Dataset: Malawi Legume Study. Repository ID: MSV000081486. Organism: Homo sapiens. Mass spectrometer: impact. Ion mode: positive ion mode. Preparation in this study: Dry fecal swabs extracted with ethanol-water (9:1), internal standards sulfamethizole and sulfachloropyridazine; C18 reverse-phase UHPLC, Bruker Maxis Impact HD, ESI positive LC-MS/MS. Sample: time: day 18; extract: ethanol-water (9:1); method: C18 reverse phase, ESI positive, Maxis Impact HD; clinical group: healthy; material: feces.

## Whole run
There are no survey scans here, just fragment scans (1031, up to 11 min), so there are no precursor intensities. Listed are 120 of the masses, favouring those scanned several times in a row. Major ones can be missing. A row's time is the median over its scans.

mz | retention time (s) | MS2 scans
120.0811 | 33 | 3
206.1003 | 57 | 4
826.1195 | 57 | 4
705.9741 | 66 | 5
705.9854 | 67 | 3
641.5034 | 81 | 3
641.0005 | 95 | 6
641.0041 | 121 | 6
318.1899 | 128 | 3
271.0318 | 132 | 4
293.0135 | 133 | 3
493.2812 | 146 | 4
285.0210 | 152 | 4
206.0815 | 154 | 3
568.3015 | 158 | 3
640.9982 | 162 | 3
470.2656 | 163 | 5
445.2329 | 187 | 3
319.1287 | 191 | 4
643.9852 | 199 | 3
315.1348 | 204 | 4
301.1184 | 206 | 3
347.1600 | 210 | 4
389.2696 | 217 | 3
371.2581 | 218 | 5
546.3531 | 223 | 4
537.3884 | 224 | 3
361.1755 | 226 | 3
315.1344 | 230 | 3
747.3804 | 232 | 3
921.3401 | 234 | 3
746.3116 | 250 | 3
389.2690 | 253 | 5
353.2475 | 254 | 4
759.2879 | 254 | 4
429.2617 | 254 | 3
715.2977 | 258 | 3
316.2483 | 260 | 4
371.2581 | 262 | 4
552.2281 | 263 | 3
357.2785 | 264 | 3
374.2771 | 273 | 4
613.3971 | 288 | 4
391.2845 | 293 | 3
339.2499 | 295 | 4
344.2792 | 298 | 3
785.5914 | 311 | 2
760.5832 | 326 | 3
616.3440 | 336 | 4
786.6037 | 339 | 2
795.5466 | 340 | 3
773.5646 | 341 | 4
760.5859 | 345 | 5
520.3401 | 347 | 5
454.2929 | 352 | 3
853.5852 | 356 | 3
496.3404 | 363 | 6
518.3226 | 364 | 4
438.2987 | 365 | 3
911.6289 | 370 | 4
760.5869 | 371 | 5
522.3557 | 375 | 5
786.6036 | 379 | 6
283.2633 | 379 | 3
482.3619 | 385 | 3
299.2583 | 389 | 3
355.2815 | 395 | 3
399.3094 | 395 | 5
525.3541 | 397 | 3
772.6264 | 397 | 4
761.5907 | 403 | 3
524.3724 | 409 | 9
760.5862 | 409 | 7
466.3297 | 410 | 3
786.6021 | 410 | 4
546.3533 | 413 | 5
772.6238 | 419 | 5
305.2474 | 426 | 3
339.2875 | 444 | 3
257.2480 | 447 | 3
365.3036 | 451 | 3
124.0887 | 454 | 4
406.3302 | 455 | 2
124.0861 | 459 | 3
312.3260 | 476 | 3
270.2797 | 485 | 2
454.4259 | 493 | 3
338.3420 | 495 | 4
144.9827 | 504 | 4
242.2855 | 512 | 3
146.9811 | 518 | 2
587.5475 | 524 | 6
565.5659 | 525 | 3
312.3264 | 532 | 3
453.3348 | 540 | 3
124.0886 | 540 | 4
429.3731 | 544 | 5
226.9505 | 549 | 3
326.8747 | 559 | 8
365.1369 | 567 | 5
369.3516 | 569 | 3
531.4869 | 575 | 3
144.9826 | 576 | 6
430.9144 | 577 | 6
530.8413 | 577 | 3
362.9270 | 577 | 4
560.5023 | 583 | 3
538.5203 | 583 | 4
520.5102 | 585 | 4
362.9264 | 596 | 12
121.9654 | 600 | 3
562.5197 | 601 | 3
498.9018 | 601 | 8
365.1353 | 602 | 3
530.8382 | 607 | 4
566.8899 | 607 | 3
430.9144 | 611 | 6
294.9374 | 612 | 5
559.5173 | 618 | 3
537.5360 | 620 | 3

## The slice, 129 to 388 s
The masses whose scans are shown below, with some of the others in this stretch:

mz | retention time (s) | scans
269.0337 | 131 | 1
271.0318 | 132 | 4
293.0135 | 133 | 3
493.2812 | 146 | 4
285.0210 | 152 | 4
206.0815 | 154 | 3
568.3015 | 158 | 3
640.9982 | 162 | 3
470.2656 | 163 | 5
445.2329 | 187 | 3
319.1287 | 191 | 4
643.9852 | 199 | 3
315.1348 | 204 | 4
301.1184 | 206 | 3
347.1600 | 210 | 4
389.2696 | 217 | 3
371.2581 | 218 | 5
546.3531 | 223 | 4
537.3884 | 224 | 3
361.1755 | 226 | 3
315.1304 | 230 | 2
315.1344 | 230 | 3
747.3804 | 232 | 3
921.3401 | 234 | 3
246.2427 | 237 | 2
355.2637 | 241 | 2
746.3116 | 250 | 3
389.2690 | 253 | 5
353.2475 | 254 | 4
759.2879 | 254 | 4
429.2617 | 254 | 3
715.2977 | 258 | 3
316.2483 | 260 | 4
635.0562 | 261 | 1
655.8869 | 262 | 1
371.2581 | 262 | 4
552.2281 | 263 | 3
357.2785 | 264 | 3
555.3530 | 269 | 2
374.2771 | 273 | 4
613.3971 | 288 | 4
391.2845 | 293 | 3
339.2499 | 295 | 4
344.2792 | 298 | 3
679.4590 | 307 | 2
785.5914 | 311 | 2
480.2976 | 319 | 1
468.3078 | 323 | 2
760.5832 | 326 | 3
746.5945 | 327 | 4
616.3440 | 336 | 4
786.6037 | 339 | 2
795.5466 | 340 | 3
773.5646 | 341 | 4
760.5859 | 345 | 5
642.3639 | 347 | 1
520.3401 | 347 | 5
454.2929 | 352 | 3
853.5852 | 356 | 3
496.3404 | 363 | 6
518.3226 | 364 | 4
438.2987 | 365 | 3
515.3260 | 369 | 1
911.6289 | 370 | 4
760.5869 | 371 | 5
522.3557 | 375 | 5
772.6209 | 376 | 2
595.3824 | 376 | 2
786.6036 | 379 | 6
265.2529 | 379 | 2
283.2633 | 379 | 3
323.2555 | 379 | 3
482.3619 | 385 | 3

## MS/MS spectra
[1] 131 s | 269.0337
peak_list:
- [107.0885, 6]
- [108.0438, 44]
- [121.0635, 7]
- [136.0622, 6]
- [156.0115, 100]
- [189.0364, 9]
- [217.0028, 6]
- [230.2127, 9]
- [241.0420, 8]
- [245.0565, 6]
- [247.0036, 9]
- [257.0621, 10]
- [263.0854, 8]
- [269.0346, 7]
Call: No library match. Tentative formulas, best first: C9H9N4O4S+ 0.15.

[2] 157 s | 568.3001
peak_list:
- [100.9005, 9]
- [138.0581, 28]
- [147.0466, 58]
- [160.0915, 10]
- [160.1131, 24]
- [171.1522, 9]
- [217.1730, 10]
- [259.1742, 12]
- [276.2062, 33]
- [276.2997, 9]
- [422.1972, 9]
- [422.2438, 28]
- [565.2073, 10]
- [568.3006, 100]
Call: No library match. Formula: undetermined. Precursor loses C6H10O4 to 422.2438. Low-mass fragments fit 160.1131 C11H14N+.

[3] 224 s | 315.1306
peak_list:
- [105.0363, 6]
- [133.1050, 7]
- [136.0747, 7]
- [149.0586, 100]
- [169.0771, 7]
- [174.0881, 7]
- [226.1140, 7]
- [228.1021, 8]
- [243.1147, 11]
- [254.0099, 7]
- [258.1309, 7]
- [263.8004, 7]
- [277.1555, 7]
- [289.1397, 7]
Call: Tentative composition C15H20N2NaO4+. This scan alone may not settle the call.
Fragment ions:
  m/z 136.0747 C8H10NO+ (C7H10NNaO3 lost)
  m/z 169.0771 C11H9N2+
  m/z 174.0881 C9H13NNaO+ (C6H7NO3 lost)
  m/z 228.1021 C14H14NO2+
  m/z 243.1147 C14H15N2O2+

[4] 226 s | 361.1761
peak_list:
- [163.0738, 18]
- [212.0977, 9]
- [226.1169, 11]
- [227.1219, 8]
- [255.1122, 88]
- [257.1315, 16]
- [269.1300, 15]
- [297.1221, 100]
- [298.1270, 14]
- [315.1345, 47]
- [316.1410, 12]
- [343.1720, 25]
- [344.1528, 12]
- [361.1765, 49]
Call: Ion C19H25N2O5+, likely [M+H]+ of C19H24N2O5; structure open. This scan alone may not settle the call.
Fragment ions:
  m/z 255.1122 C15H15N2O2+ (C4H10O3 lost)
  m/z 269.1300 C16H17N2O2+ (C3H8O3 lost)
  m/z 297.1221 C17H17N2O3+
  m/z 315.1345 C17H19N2O4+ (C2H6O lost)
  m/z 361.1765 C19H25N2O5+ (precursor)
Ranked candidates for C19H24N2O5 [M+H]+:
  28% CCOC(=O)C(=NO)C1=NC2(CCCC2)Cc2cc(OC)c(OC)cc21
  5% CCOC(=O)c1cnc2c(OC)cccc2c1NCCCCCC(=O)O
  4% CCON=C(C)C1=C(O)CC(c2cc(NC(C)=O)ccc2OC)CC1=O
  63% other

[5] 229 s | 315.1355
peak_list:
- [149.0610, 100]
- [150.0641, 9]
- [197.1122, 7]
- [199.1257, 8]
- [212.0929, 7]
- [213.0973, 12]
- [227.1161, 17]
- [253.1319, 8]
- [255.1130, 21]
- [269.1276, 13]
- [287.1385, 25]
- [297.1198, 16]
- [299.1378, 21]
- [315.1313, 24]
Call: Ion C17H19N2O4+, likely [M+H]+ of C17H18N2O4; structure open. This scan alone may not settle the call.
Fragment ions:
  m/z 149.0610 C9H9O2+ (C8H10N2O2 lost)
  m/z 212.0929 C10H14NO4+ (C7H5N lost)
  m/z 253.1319 C16H17N2O+ (CH2O3 lost)
  m/z 255.1130 C15H15N2O2+ (C2H4O2 lost)
  m/z 269.1276 C16H17N2O2+ (CH2O2 lost)
  m/z 287.1385 C16H19N2O3+ (CO lost)
  m/z 315.1313 C17H19N2O4+ (precursor)
Ranked candidates:
  25% C=CC1=C(C)C(=O)NC1=Cc1[nH]c(C=O)c(CCC(=O)O)c1C as [M+H]+
  12% C=CC1=C(C)C(=Cc2[nH]c(C=O)c(CCC(=O)O)c2C)NC1=O as [M+H]+
  3% CCC1=C(C)C(=O)NC1=Cc1[nH]c(C(=O)O)c(CCC(=O)O)c1C as [M+H-H2O]+
  60% other

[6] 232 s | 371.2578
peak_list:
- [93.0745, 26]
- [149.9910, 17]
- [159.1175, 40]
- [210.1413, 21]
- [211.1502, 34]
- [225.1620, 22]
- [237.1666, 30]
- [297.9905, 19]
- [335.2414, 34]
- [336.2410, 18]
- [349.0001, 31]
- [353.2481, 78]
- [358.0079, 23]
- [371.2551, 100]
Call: Ion formula C24H35O3+; adduct and structure open.

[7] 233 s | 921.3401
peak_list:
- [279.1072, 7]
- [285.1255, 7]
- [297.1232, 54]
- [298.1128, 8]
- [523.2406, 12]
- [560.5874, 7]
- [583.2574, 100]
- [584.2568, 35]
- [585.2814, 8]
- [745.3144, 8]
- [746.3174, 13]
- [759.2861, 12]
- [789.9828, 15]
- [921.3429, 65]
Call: Tentative composition C42H58NaO21+. This scan alone may not settle the call.
Fragment ions:
  m/z 297.1232 C20H18NaO+
  m/z 585.2814 C34H42NaO7+
  m/z 921.3429 C42H58NaO21+ (precursor)

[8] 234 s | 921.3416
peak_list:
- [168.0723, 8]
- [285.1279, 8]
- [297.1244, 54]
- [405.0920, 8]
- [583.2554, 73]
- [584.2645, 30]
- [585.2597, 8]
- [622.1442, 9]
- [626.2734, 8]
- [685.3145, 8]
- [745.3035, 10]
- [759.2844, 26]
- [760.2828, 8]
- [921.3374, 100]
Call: Tentative composition C42H58NaO21+. This scan alone may not settle the call.
Fragment ions:
  m/z 285.1279 C21H17O+
  m/z 297.1244 C20H18NaO+
  m/z 745.3035 C36H50NaO15+ (C6H8O6 lost)
  m/z 759.2844 C36H48NaO16+ (C6H10O5 lost)
  m/z 921.3374 C42H58NaO21+ (precursor)

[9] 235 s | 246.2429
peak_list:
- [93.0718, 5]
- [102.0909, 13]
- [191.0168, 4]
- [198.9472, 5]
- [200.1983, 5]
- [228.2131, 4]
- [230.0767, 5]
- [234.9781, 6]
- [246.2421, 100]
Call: Ion formula C14H32NO2+; adduct and structure open.

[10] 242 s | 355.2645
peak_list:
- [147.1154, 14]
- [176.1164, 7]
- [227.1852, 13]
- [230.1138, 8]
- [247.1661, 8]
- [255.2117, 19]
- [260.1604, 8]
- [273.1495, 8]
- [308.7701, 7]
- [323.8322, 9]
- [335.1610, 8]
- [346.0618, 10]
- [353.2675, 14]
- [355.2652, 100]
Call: Tentative composition C24H35O2+. Possibly formed in the source.

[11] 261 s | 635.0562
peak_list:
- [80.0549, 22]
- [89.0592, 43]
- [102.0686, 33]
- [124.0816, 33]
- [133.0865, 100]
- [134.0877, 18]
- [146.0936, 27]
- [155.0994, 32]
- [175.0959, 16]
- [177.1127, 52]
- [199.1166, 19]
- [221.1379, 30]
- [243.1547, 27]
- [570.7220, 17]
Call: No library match. Formula: undetermined. Low-mass fragments fit 89.0592 C4H9O2+. Often a marker: 89.0592 (polyethylene glycol unit); isomers are possible.

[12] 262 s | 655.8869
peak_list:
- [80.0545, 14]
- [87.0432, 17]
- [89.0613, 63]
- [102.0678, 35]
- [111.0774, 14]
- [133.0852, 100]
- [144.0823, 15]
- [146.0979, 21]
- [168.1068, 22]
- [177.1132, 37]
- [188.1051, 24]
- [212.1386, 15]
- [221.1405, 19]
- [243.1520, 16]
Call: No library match. Formula: undetermined. Low-mass fragments fit 87.0432 C4H7O2+.

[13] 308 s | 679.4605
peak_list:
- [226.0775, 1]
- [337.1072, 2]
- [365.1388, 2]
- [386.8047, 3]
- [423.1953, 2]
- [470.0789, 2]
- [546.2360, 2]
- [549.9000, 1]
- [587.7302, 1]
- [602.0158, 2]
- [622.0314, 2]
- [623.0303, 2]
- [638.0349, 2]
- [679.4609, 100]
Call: Tentative composition C33H68NaO12+. Another ion of the same compound would help confirm this.

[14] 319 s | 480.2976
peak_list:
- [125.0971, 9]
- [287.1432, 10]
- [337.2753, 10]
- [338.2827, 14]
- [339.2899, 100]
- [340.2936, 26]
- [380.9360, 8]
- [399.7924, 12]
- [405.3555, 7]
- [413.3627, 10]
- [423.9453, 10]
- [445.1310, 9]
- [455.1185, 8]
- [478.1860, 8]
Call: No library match. Formula: undetermined. Low-mass fragments fit 125.0971 C8H13O+.

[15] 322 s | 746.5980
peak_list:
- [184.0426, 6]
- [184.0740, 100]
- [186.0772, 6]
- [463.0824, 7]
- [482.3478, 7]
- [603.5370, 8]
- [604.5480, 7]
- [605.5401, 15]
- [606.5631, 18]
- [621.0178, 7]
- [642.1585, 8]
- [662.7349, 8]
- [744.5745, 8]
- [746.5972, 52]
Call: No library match. Tentative formulas, best first: C45H80NO7+ 0.08.

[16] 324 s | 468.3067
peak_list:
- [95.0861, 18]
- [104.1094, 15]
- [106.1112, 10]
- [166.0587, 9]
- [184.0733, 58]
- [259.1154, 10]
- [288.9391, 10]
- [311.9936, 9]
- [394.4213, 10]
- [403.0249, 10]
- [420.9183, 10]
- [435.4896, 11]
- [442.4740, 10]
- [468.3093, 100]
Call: Tentative composition C22H47NO7P+.

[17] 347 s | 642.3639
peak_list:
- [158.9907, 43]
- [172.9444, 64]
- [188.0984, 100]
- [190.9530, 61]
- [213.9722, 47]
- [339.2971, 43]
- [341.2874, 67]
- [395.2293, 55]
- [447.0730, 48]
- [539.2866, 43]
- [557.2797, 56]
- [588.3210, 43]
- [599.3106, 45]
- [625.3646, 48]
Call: Tentative composition C29H57NO12P+. Another ion of the same compound would help confirm this. Some main peaks are unassigned, so the spectrum may be mixed.

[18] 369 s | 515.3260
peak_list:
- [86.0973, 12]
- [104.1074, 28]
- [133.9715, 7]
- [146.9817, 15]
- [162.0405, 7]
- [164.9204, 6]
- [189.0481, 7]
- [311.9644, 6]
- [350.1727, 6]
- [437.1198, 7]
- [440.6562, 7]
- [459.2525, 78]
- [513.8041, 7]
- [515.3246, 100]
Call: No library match. Formula: undetermined. Low-mass fragments fit 104.1074 C5H14NO+, 86.0973 C5H12N+. Often a marker: 104.1074 (choline), 86.0973 (leucine or isoleucine immonium); isomers are possible.

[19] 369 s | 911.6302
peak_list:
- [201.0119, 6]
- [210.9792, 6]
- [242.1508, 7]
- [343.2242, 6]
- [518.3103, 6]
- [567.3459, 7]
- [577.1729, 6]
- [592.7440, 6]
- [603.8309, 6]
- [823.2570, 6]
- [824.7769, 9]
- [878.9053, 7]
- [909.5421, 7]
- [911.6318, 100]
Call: Ion formula C45H92NaO16+; adduct and structure open. Another ion of the same compound would help confirm this.

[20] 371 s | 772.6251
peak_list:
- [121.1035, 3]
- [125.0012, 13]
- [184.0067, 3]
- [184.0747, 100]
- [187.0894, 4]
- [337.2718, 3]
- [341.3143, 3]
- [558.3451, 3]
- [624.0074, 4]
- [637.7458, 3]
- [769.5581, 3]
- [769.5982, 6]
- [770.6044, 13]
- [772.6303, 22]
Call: Ion C44H87NO7P+, likely [M+H]+ of C44H86NO7P; structure open. Likely class: Glycerophospholipids.

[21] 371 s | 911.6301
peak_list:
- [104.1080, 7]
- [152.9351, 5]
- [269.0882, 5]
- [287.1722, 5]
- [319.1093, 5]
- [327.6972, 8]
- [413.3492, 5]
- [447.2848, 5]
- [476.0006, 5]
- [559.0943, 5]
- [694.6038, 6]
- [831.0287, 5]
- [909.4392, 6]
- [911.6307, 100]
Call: Ion formula C45H92NaO16+; adduct and structure open. Another ion of the same compound would help confirm this.

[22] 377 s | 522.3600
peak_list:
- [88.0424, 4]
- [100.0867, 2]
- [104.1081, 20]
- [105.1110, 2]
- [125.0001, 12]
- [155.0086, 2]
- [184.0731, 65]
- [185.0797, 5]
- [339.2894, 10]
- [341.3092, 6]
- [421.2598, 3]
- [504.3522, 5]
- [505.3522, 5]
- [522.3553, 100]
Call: Tentative: LPC 18:1 (C26H52NO7P, [M+H]+).
Fragment ions:
  m/z 104.1081 C5H14NO+
  m/z 125.0001 C2H6O4P+
  m/z 184.0731 C5H15NO4P+
  m/z 339.2894 C21H39O3+ (C5H14NO4P lost)
  m/z 522.3553 C26H53NO7P+ (precursor)

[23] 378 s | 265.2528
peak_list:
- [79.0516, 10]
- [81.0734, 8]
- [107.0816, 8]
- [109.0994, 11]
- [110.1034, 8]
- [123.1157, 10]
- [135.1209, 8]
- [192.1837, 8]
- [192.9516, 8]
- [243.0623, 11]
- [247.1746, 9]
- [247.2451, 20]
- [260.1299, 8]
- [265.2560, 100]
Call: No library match. Formula: undetermined.

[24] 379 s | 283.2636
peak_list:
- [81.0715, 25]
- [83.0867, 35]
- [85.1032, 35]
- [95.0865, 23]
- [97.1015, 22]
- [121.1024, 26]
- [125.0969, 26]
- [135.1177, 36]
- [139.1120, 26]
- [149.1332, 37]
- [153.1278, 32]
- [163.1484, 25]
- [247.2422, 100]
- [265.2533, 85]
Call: Ion formula C18H35O2+; adduct and structure open.
Fragment ions:
  m/z 83.0867 C6H11+
  m/z 95.0865 C7H11+ (C11H24O2 lost)
  m/z 97.1015 C7H13+ (C11H22O2 lost)
  m/z 121.1024 C9H13+
  m/z 125.0969 C8H13O+ (C10H22O lost)
  m/z 135.1177 C10H15+
  m/z 139.1120 C9H15O+ (C9H20O lost)
  m/z 149.1332 C11H17+
  m/z 153.1278 C10H17O+ (C8H18O lost)
  m/z 247.2422 C18H31+ (2 H2O lost)
  m/z 265.2533 C18H33O+ (H2O lost)

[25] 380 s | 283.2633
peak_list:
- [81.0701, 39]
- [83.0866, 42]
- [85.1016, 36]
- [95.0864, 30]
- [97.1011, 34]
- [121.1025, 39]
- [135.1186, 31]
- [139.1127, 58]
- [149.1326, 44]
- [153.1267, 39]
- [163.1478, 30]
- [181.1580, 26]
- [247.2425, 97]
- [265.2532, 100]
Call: Ion formula C18H35O2+; adduct and structure open.
Fragment ions:
  m/z 81.0701 C6H9+
  m/z 83.0866 C6H11+
  m/z 85.1016 C6H13+ (C12H22O2 lost)
  m/z 95.0864 C7H11+ (C11H24O2 lost)
  m/z 97.1011 C7H13+ (C11H22O2 lost)
  m/z 121.1025 C9H13+
  m/z 139.1127 C9H15O+ (C9H20O lost)
  m/z 149.1326 C11H17+
  m/z 153.1267 C10H17O+ (C8H18O lost)
  m/z 181.1580 C12H21O+ (C6H14O lost)
  m/z 247.2425 C18H31+ (2 H2O lost)
  m/z 265.2532 C18H33O+ (H2O lost)

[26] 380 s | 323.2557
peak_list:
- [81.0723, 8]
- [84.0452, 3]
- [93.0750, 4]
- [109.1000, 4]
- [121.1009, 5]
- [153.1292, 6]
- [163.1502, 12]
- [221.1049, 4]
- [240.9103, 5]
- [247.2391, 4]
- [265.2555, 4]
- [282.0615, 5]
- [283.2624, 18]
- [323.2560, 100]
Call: Ion formula C20H35O3+; adduct and structure open. This scan alone may not settle the call.

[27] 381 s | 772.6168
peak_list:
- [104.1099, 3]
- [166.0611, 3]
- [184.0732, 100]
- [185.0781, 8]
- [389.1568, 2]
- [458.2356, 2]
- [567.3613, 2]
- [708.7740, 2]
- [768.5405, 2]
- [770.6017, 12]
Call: Tentatively the lipid PC O-36:2 (C44H86NO7P, [M+H]+). This scan alone may not settle the call.
Fragment ions:
  m/z 184.0732 C5H15NO4P+

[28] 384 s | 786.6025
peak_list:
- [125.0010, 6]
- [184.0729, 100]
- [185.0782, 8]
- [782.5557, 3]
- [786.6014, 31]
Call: [M+H]+ of PC 36:2, C44H84NO8P (rule-based lipid annotation).
Fragment ions:
  m/z 125.0010 C2H6O4P+
  m/z 184.0729 C5H15NO4P+
  m/z 786.6014 C44H85NO8P+ (precursor)

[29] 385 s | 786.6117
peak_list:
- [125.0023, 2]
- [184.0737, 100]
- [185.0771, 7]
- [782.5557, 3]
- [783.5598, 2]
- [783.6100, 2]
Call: Tentatively the lipid SM 38:4;O3 (C43H81N2O7P, [M+NH4]+). This scan alone may not settle the call.
Fragment ions:
  m/z 184.0737 C5H15NO4P+

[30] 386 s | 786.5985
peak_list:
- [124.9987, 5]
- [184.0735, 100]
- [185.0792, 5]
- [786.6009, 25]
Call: PC 36:2, C44H84NO8P, [M+H]+; phosphatidylcholine by its class-specific fragments.
Fragment ions:
  m/z 124.9987 C2H6O4P+
  m/z 184.0735 C5H15NO4P+
  m/z 786.6009 C44H85NO8P+ (precursor)

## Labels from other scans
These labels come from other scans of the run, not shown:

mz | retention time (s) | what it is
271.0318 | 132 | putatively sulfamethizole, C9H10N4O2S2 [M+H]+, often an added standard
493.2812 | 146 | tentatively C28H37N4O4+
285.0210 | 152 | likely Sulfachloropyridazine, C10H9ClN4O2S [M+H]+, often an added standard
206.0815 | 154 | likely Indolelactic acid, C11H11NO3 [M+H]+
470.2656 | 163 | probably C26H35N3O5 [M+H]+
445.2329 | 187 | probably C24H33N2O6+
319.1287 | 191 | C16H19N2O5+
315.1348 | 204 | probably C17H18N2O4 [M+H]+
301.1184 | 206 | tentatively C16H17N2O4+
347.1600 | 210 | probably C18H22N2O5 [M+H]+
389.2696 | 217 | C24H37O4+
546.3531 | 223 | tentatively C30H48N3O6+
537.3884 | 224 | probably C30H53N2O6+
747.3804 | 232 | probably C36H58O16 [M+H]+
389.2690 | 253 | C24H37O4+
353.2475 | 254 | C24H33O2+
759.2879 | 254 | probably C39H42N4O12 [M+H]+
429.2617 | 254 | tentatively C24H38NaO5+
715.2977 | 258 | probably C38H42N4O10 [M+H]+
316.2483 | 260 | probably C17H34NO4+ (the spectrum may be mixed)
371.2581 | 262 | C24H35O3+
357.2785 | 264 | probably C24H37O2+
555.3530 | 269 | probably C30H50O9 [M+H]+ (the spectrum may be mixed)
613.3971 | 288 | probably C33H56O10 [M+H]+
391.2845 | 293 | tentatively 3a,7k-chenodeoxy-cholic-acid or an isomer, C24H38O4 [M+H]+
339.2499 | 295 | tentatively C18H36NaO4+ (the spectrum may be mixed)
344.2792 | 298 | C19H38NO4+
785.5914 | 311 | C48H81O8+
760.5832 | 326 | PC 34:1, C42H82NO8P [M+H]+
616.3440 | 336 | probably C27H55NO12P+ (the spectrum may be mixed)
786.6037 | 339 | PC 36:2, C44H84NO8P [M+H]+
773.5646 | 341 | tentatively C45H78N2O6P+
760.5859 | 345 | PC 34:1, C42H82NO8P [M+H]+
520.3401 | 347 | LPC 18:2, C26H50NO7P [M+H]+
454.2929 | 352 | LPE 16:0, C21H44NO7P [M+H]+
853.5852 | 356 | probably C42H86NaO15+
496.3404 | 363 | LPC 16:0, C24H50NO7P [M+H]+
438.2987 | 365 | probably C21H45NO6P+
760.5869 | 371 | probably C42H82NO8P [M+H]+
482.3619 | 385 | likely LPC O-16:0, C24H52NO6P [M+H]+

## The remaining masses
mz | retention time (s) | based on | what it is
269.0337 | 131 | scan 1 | unassigned
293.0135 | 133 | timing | probably [M+Na]+ of the molecule that gives 271.0318 (putatively sulfamethizole), often an added standard
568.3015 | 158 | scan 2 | unassigned
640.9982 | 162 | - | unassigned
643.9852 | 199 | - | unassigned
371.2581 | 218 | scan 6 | probably C24H35O3+
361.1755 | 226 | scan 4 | probably C19H24N2O5 [M+H]+
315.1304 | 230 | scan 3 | tentatively C15H20N2NaO4+
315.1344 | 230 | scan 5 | probably C17H18N2O4 [M+H]+
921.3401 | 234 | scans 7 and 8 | tentatively C42H58NaO21+
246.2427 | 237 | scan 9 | probably C14H32NO2+
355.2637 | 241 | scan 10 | tentatively C24H35O2+
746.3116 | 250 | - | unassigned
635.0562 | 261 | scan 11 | unassigned
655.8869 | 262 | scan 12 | unassigned
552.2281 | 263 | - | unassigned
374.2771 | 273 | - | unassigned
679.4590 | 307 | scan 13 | tentatively C33H68NaO12+
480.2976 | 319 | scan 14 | unassigned
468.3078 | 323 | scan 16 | tentatively C22H47NO7P+
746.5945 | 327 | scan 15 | unassigned
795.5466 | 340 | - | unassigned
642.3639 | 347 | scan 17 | tentatively C29H57NO12P+ (the spectrum may be mixed)
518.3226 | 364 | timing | probably [M+Na]+ of the molecule that gives 496.3404 (LPC 16:0)
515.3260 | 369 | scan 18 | unassigned
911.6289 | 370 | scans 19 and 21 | probably C45H92NaO16+
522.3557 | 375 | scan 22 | tentatively LPC 18:1 or an isomer, C26H52NO7P [M+H]+
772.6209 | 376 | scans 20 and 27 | tentatively PC O-36:2, C44H86NO7P [M+H]+
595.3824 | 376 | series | probably a PEG-type polymer or detergent, one of a series with steps of C2H4O
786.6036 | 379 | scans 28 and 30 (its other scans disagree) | PC 36:2, C44H84NO8P [M+H]+
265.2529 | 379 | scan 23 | unassigned
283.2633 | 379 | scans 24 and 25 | C18H35O2+
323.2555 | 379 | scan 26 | probably C20H35O3+

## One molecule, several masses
- At 132 s, 2 masses probably come from one molecule, putatively sulfamethizole (C9H10N4O2S2), often an added standard: 271.0318 [M+H]+ and 293.0135 [M+Na]+.
- At 363 s, 2 masses probably come from one molecule, LPC 16:0 (C24H50NO7P): 496.3404 [M+H]+ and 518.3226 [M+Na]+.